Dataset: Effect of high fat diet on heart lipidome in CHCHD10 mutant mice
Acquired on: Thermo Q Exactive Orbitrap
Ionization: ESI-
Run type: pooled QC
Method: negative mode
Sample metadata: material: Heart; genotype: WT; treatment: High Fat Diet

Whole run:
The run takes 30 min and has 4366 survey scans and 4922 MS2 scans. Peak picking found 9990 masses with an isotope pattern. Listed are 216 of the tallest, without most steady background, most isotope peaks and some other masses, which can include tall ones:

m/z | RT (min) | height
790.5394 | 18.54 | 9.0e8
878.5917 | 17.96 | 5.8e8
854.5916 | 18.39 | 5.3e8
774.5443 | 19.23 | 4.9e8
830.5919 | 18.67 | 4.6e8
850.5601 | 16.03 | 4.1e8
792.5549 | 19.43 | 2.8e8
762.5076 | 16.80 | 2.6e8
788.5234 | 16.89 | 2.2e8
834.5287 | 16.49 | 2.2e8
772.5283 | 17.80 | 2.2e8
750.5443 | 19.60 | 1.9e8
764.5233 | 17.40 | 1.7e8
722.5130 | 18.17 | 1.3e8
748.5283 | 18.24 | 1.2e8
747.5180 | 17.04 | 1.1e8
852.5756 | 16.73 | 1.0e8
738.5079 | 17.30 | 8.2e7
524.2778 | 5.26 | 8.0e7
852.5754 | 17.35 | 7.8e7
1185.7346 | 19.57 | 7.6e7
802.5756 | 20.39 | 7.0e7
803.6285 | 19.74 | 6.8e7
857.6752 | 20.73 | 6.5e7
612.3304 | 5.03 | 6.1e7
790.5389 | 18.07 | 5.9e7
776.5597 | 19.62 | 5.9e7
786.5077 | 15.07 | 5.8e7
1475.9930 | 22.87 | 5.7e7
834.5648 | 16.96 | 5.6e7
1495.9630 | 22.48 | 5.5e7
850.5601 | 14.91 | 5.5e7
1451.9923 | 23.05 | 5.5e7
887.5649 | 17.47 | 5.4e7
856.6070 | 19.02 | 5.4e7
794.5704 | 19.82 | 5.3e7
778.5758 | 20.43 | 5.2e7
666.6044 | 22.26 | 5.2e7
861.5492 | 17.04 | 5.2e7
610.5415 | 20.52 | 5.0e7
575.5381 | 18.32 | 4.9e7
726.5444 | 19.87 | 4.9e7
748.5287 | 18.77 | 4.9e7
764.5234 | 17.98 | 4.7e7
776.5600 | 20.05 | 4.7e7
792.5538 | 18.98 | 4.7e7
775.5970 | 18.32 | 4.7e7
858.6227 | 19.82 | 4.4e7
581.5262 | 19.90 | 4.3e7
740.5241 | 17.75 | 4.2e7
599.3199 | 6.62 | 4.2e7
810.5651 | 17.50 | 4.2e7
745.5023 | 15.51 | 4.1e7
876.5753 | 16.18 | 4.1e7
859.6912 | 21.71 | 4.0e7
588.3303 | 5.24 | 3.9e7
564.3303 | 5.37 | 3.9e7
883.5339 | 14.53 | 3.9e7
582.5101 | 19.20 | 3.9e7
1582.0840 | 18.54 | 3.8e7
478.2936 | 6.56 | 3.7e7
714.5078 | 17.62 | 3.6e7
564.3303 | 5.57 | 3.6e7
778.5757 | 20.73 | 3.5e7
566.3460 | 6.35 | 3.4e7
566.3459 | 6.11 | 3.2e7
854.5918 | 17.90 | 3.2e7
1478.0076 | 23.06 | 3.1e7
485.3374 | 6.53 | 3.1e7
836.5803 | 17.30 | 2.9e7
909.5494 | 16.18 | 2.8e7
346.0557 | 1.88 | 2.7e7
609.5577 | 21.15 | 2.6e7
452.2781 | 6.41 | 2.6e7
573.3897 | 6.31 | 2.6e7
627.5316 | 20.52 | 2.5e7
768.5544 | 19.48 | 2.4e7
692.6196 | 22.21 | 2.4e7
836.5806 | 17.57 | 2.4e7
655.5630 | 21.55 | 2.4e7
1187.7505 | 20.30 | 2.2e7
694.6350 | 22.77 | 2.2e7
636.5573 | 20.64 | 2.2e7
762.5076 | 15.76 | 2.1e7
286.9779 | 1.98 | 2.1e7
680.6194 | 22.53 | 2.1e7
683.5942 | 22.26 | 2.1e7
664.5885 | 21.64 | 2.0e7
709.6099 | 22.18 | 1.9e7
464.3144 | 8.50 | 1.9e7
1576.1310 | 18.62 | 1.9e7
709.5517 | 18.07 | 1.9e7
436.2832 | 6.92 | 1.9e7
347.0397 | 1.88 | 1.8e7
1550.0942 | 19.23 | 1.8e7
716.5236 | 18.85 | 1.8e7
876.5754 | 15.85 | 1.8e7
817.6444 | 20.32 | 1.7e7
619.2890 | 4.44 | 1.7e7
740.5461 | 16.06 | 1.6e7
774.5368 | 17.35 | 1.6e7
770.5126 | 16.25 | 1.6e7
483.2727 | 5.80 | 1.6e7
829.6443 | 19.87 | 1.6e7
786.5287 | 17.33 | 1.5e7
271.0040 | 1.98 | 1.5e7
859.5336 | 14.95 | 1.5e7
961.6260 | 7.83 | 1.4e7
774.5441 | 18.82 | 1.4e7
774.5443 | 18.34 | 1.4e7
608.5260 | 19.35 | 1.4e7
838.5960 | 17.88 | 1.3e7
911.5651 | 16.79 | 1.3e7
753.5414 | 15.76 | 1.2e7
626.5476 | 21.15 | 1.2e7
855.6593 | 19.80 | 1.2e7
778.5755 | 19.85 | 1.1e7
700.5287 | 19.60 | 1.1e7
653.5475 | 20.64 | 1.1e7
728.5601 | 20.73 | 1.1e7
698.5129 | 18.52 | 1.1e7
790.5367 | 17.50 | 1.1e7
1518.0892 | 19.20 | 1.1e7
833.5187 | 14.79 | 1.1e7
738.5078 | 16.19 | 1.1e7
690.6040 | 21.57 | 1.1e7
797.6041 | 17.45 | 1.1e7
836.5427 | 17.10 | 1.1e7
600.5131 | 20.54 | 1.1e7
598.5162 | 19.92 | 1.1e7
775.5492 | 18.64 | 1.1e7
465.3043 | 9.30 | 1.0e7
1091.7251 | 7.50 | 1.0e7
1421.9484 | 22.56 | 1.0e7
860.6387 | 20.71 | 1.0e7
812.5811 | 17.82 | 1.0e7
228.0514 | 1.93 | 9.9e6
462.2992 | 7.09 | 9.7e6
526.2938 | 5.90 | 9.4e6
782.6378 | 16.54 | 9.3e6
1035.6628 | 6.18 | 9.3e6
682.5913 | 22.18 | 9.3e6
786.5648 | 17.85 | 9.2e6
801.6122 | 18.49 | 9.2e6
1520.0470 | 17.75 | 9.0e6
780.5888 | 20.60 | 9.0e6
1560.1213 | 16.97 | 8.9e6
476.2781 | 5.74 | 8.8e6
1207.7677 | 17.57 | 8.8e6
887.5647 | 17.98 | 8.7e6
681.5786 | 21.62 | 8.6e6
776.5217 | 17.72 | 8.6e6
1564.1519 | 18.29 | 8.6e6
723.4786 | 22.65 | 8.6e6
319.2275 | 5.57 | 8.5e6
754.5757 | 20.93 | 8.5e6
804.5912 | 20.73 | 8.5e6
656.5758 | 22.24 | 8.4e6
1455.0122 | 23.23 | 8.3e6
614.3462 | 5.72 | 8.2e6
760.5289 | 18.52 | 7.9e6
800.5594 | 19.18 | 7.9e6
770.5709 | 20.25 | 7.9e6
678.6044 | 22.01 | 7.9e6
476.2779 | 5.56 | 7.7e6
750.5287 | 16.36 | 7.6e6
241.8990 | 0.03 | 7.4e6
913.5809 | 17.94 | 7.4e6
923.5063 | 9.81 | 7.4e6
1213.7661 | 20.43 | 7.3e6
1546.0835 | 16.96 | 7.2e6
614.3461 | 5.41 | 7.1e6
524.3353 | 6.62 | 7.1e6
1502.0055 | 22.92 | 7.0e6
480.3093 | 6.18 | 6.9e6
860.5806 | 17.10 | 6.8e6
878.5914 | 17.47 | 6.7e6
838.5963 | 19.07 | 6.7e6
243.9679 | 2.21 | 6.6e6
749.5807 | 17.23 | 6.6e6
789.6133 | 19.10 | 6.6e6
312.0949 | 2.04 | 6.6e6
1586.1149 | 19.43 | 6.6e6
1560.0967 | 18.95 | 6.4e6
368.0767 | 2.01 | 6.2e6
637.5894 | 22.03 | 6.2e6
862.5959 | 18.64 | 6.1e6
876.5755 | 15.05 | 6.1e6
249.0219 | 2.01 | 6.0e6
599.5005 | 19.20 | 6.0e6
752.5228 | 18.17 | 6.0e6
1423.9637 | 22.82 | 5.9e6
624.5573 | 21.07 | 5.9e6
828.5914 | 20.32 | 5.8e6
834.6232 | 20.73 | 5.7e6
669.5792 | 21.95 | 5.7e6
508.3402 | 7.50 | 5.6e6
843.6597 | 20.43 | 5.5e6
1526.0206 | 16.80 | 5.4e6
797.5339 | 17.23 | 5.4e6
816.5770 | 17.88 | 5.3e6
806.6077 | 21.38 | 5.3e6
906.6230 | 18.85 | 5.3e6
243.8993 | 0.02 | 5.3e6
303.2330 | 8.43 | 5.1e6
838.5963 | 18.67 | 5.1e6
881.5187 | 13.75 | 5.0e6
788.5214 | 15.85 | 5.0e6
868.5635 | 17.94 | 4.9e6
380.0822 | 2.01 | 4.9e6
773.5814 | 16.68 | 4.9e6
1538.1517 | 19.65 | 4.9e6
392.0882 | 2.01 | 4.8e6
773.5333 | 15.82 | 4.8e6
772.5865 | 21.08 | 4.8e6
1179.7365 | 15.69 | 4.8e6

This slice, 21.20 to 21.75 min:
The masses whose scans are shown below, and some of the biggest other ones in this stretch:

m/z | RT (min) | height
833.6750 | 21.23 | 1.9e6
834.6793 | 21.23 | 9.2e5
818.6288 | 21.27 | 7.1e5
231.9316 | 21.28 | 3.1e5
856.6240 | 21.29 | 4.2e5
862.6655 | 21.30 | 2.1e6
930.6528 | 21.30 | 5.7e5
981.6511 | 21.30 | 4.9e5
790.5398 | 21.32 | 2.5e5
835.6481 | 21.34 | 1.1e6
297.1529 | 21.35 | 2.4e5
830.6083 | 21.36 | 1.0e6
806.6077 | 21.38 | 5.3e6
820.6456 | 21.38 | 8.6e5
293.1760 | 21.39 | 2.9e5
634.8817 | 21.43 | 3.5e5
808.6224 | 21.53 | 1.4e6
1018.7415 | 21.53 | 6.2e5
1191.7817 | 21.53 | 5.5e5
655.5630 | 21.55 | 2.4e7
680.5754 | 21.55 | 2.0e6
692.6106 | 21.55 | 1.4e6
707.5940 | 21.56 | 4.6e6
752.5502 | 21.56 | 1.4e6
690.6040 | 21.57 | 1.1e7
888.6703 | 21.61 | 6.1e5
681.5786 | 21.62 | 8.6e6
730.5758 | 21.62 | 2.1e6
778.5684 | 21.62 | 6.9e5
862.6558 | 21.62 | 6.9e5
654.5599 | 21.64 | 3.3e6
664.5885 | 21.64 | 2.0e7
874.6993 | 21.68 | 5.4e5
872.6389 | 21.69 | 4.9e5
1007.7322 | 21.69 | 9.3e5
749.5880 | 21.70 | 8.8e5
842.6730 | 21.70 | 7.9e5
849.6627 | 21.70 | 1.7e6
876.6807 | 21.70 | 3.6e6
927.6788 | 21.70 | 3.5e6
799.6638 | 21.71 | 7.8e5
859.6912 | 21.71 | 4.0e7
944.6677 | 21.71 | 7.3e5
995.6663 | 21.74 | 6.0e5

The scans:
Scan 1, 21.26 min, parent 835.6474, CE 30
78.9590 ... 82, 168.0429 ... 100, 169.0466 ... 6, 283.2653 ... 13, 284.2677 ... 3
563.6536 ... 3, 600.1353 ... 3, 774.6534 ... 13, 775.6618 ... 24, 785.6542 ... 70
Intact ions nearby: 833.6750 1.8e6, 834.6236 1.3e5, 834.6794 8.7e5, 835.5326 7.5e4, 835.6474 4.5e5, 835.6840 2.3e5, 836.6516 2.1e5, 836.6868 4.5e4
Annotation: Tentatively the lipid SM 41:1;O2 (C46H93N2O6P, [M+Cl]-).

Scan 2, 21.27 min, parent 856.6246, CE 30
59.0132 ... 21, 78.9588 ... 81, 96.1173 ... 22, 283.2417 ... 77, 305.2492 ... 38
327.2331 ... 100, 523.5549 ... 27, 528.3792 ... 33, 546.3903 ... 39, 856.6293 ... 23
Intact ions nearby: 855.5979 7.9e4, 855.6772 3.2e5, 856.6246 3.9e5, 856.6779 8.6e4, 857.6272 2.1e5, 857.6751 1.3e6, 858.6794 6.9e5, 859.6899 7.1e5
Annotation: Tentatively the lipid PE O-46:8 (C51H88NO7P, [M-H]-).
Peak formulas, by exact mass:
  856.6293 C51H87NO7P- (precursor)
  327.2331 C22H31O2-
  305.2492 C20H33O2-
  78.9588 O3P-
  59.0132 C2H3O2-

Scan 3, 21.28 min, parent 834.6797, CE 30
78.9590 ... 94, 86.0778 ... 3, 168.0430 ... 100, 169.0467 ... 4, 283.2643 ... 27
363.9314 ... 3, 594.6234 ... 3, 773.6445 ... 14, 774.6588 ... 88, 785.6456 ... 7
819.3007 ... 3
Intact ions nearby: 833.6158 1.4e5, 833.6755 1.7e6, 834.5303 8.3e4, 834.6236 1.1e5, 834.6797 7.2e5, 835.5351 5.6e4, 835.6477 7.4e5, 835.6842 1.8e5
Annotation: Probably SM 40:0;O2, C45H93N2O6P, as [M+HCOO]-. The selected precursor is its M+1 isotope peak.

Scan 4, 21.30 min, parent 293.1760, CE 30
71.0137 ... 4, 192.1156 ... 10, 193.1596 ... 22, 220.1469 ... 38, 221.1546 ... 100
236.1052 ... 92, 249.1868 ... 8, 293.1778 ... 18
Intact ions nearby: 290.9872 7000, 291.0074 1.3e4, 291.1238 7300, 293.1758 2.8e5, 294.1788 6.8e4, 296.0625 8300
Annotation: Likely CC(C)(C)C1=CC(O)(CCC(=O)O)C=C(C(C)(C)C)C1=O or a close isomer (C17H26O4, [M-H]-). Likely class: Prenol lipids.
Chance of each structure for C17H26O4 [M-H]-:
  CC(C)(C)C1=CC(O)(CCC(=O)O)C=C(C(C)(C)C)C1=O 46%
  none of these 54%
Peak formulas, by exact mass:
  293.1778 C17H25O4- (precursor)
  249.1868 C16H25O2- loss of CO2
  236.1052 C13H16O4-•
  221.1546 C14H21O2- loss of C3H4O2
  220.1469 C14H20O2-•
  193.1596 C13H21O- loss of C4H4O3

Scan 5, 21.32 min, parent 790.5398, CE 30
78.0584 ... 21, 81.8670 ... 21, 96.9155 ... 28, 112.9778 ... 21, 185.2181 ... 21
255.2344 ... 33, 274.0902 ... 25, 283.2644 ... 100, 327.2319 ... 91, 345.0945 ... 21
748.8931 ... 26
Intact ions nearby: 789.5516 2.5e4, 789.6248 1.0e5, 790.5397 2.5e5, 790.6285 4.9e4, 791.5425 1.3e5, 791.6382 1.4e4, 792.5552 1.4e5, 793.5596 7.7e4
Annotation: Ion formula probably C45H77NO8P-. A better scan would help confirm this.

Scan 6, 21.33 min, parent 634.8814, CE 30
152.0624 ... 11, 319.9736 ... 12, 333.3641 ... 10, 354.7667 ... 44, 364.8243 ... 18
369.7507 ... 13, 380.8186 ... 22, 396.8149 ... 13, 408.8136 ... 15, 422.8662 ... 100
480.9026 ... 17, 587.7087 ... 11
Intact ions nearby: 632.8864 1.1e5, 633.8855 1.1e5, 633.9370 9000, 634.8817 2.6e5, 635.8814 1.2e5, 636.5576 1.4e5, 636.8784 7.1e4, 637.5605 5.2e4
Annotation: Likely inorganic or metal-containing ion.

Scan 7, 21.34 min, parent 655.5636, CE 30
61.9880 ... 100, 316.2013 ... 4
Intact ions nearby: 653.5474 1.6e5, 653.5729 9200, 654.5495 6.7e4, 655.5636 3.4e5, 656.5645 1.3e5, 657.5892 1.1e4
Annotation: Ion formula probably C38H75N2O6-. Another ion of the same compound would help confirm this.

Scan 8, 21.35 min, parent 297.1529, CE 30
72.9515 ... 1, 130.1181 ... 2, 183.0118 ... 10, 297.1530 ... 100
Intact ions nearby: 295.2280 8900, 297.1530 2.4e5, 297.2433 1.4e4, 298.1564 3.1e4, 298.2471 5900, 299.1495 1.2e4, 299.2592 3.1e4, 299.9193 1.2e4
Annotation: Ion C16H25O3S-, likely [M-H]- of C16H26O3S; structure open.
Chance of each structure for C16H26O3S [M-H]-:
  4-decan-3-ylbenzenesulfonic acid, CCCCCCCC(CC)c1ccc(S(=O)(=O)O)cc1 11%
  4-decylbenzenesulfonic acid, CCCCCCCCCCc1ccc(S(=O)(=O)O)cc1 3%
  none of these 86%
Peak formulas, by exact mass:
  297.1530 C16H25O3S- (precursor)
  183.0118 C8H7O3S- loss of C8H18

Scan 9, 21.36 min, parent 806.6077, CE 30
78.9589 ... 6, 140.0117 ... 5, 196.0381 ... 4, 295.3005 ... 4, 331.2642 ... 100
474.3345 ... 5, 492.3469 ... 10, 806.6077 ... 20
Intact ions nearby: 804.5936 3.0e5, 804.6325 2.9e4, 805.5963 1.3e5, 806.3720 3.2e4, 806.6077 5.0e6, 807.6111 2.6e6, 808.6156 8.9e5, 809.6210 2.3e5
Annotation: Ion formula probably C47H85NO7P-. Likely class: Glycerophospholipids.
Peak formulas, by exact mass:
  806.6077 C47H85NO7P- (precursor)
  492.3469 C25H51NO6P-
  474.3345 C25H49NO5P-
  331.2642 C22H35O2-
  295.3005 C20H39O-
  196.0381 C5H11NO5P-
  140.0117 C2H7NO4P-
  78.9589 O3P-

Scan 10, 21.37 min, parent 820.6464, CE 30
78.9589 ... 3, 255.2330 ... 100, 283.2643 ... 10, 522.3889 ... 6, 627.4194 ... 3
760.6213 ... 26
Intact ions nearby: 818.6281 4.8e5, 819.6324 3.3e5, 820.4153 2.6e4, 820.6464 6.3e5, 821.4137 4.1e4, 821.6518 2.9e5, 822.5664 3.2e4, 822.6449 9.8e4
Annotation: Tentatively the lipid PC O-36:0 (C44H90NO7P, [M+HCOO]-).
Peak formulas, by exact mass:
  760.6213 C43H87NO7P- loss of C2H4O2
  283.2643 C18H35O2-
  255.2330 C16H31O2-

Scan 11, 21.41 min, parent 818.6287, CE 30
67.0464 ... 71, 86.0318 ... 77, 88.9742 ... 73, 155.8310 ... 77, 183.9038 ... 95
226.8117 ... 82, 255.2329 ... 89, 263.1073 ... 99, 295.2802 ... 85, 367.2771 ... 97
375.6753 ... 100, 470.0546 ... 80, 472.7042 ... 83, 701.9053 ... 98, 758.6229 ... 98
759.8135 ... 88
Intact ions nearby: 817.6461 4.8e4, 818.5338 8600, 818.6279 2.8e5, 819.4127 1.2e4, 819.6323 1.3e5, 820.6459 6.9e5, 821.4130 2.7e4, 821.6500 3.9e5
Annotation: Ion formula probably C45H89NO9P-. A better scan would help confirm this. Some main peaks are unassigned, so the spectrum may be mixed.

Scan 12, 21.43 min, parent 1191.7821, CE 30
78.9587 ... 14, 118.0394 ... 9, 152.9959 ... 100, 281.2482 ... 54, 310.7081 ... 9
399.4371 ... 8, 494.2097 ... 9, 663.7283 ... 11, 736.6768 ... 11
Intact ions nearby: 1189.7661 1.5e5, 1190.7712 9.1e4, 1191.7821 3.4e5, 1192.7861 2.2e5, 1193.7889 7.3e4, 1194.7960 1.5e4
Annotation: Ion formula probably C63H117O16P2-. Likely class: Glycerophospholipids.
Chance of each structure for C63H118O16P2 [M-H]-:
  CCCCCCCCC=CCCCCCCCC(=O)OCC(O)COP(=O)(O)OCC(O)COP(=O)(O)OCC(COC(=O)CCCCCCCC=CCCCCCCCC)OC(=O)CCCCCCCC=CCCCCCCCC 15%
  none of these 85%
Peak formulas, by exact mass:
  281.2482 C18H33O2-
  152.9959 C3H6O5P-
  78.9587 O3P-

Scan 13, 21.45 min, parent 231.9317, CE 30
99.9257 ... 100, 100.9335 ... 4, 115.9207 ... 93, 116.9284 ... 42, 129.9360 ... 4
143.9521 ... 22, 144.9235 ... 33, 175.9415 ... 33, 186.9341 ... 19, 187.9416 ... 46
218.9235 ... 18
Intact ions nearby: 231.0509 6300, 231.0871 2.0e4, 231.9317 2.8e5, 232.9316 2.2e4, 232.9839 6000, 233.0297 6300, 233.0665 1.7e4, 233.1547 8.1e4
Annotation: Likely inorganic or metal-containing ion.

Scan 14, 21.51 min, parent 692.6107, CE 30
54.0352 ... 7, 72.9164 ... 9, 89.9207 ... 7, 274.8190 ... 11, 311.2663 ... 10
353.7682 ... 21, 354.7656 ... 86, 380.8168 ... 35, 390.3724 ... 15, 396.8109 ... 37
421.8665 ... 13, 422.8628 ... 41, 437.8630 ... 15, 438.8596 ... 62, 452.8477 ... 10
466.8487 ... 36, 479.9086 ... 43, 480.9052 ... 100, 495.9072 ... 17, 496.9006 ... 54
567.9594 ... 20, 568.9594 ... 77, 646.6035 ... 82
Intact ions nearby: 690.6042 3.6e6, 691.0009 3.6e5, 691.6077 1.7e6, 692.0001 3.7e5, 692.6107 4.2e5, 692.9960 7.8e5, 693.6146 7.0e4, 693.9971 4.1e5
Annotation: Likely inorganic or metal-containing ion. The spectrum may be mixed.

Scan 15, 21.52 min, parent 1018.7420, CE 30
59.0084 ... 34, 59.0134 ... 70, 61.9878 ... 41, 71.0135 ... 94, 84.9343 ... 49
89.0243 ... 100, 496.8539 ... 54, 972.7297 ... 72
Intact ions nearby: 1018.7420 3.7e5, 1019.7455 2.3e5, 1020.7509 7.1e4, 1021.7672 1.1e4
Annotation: Ion formula probably C55H104NO15-.
Peak formulas, by exact mass:
  89.0243 C3H5O3-
  71.0135 C3H3O2-
  59.0134 C2H3O2-

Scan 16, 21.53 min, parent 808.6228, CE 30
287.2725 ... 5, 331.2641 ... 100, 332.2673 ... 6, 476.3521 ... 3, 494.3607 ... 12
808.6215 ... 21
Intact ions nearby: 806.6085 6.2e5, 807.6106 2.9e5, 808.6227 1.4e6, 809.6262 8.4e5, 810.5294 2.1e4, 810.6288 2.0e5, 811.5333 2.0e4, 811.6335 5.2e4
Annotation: Tentatively the lipid PE O-42:4 (C47H88NO7P, [M-H]-).
Peak formulas, by exact mass:
  808.6215 C47H87NO7P- (precursor)
  494.3607 C25H53NO6P-
  331.2641 C22H35O2-

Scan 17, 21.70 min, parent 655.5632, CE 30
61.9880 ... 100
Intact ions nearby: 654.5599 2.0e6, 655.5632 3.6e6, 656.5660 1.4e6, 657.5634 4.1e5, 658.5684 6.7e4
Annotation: Ion formula probably C38H75N2O6-. Another ion of the same compound would help confirm this.

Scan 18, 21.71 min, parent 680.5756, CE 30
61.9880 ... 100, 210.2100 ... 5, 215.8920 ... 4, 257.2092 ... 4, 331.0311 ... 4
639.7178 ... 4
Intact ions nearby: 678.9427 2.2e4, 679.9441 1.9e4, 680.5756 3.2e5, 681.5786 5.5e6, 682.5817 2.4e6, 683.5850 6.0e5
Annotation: No confident match or formula.

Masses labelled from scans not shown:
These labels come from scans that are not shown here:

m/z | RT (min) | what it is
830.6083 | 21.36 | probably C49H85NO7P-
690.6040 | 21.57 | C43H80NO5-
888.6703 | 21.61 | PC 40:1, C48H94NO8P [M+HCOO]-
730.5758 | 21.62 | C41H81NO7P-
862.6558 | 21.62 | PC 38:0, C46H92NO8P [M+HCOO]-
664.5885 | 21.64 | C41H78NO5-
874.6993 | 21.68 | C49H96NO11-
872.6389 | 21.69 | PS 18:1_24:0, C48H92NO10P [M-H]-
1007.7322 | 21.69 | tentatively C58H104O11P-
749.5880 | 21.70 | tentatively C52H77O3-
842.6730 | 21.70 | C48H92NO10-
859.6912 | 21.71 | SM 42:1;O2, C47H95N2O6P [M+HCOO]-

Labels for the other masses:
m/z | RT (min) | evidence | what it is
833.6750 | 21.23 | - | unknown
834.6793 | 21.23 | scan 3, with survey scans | probably an isotope peak of 833.6750
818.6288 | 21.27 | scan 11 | tentatively C45H89NO9P- (the spectrum may be mixed)
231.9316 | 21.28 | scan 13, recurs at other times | probably an inorganic or metal-containing ion (perhaps background, or a peak's tail)
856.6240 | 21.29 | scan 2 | tentatively PE O-46:8, C51H88NO7P [M-H]-
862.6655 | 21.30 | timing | probably [M+NO3]- of the molecule that gives 835.6481 (tentatively SM 41:1;O2)
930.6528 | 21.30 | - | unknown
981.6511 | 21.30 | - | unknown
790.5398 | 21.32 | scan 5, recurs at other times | tentatively C45H77NO8P- (perhaps background, or a peak's tail)
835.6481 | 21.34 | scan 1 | tentatively SM 41:1;O2, C46H93N2O6P [M+Cl]-
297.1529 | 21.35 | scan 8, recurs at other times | probably C16H26O3S [M-H]- (perhaps background, or a peak's tail)
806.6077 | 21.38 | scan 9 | tentatively C47H85NO7P-
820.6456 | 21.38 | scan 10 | tentatively PC O-36:0, C44H90NO7P [M+HCOO]-
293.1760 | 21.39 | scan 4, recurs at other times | likely CC(C)(C)C1=CC(O)(CCC(=O)O)C=C(C(C)(C)C)C1=O or an isomer, C17H26O4 [M-H]-, usually a lab contaminant (perhaps background, or a peak's tail)
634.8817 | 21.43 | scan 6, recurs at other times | probably an inorganic or metal-containing ion (perhaps background, or a peak's tail)
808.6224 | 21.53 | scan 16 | tentatively PE O-42:4, C47H88NO7P [M-H]-
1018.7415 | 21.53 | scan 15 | tentatively C55H104NO15-
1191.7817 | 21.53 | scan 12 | tentatively C63H117O16P2-
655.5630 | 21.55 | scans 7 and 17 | tentatively C38H75N2O6-
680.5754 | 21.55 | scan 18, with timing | probably [M+Cl]- of the molecule that gives 690.6040 (C42H79NO3)
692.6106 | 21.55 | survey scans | probably an isotope peak of 690.6040
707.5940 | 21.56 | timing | probably [M+NO3]- of the molecule that gives 690.6040 (C42H79NO3)
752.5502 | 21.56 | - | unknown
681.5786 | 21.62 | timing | probably [M+NO3]- of the molecule that gives 664.5885 (C40H77NO3)
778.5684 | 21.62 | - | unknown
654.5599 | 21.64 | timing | probably [M+Cl]- of the molecule that gives 664.5885 (C40H77NO3)
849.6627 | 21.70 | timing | probably [M+Cl]- of the molecule that gives 859.6912 (SM 42:1;O2)
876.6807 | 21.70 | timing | probably [M+NO3]- of the molecule that gives 859.6912 (SM 42:1;O2)
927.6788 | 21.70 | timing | probably [M+HCOO+HCOONa]- of the molecule that gives 859.6912 (SM 42:1;O2)
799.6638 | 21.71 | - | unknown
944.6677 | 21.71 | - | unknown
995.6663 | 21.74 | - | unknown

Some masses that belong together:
- At 21.34 min, 2 masses probably come from one molecule, tentatively SM 41:1;O2 (C46H93N2O6P): 835.6481 [M+Cl]- and 862.6655 [M+NO3]-.
- At 21.57 min, 3 masses probably come from one molecule, C42H79NO3: 690.6040 [M+HCOO]-, 680.5754 [M+Cl]- and 707.5940 [M+NO3]-.
- At 21.64 min, 3 masses probably come from one molecule, C40H77NO3: 664.5885 [M+HCOO]-, 654.5599 [M+Cl]- and 681.5786 [M+NO3]-.
- At 21.71 min, 4 masses probably come from one molecule, SM 42:1;O2 (C47H95N2O6P): 859.6912 [M+HCOO]-, 849.6627 [M+Cl]-, 876.6807 [M+NO3]- and 927.6788 [M+HCOO+HCOONa]-.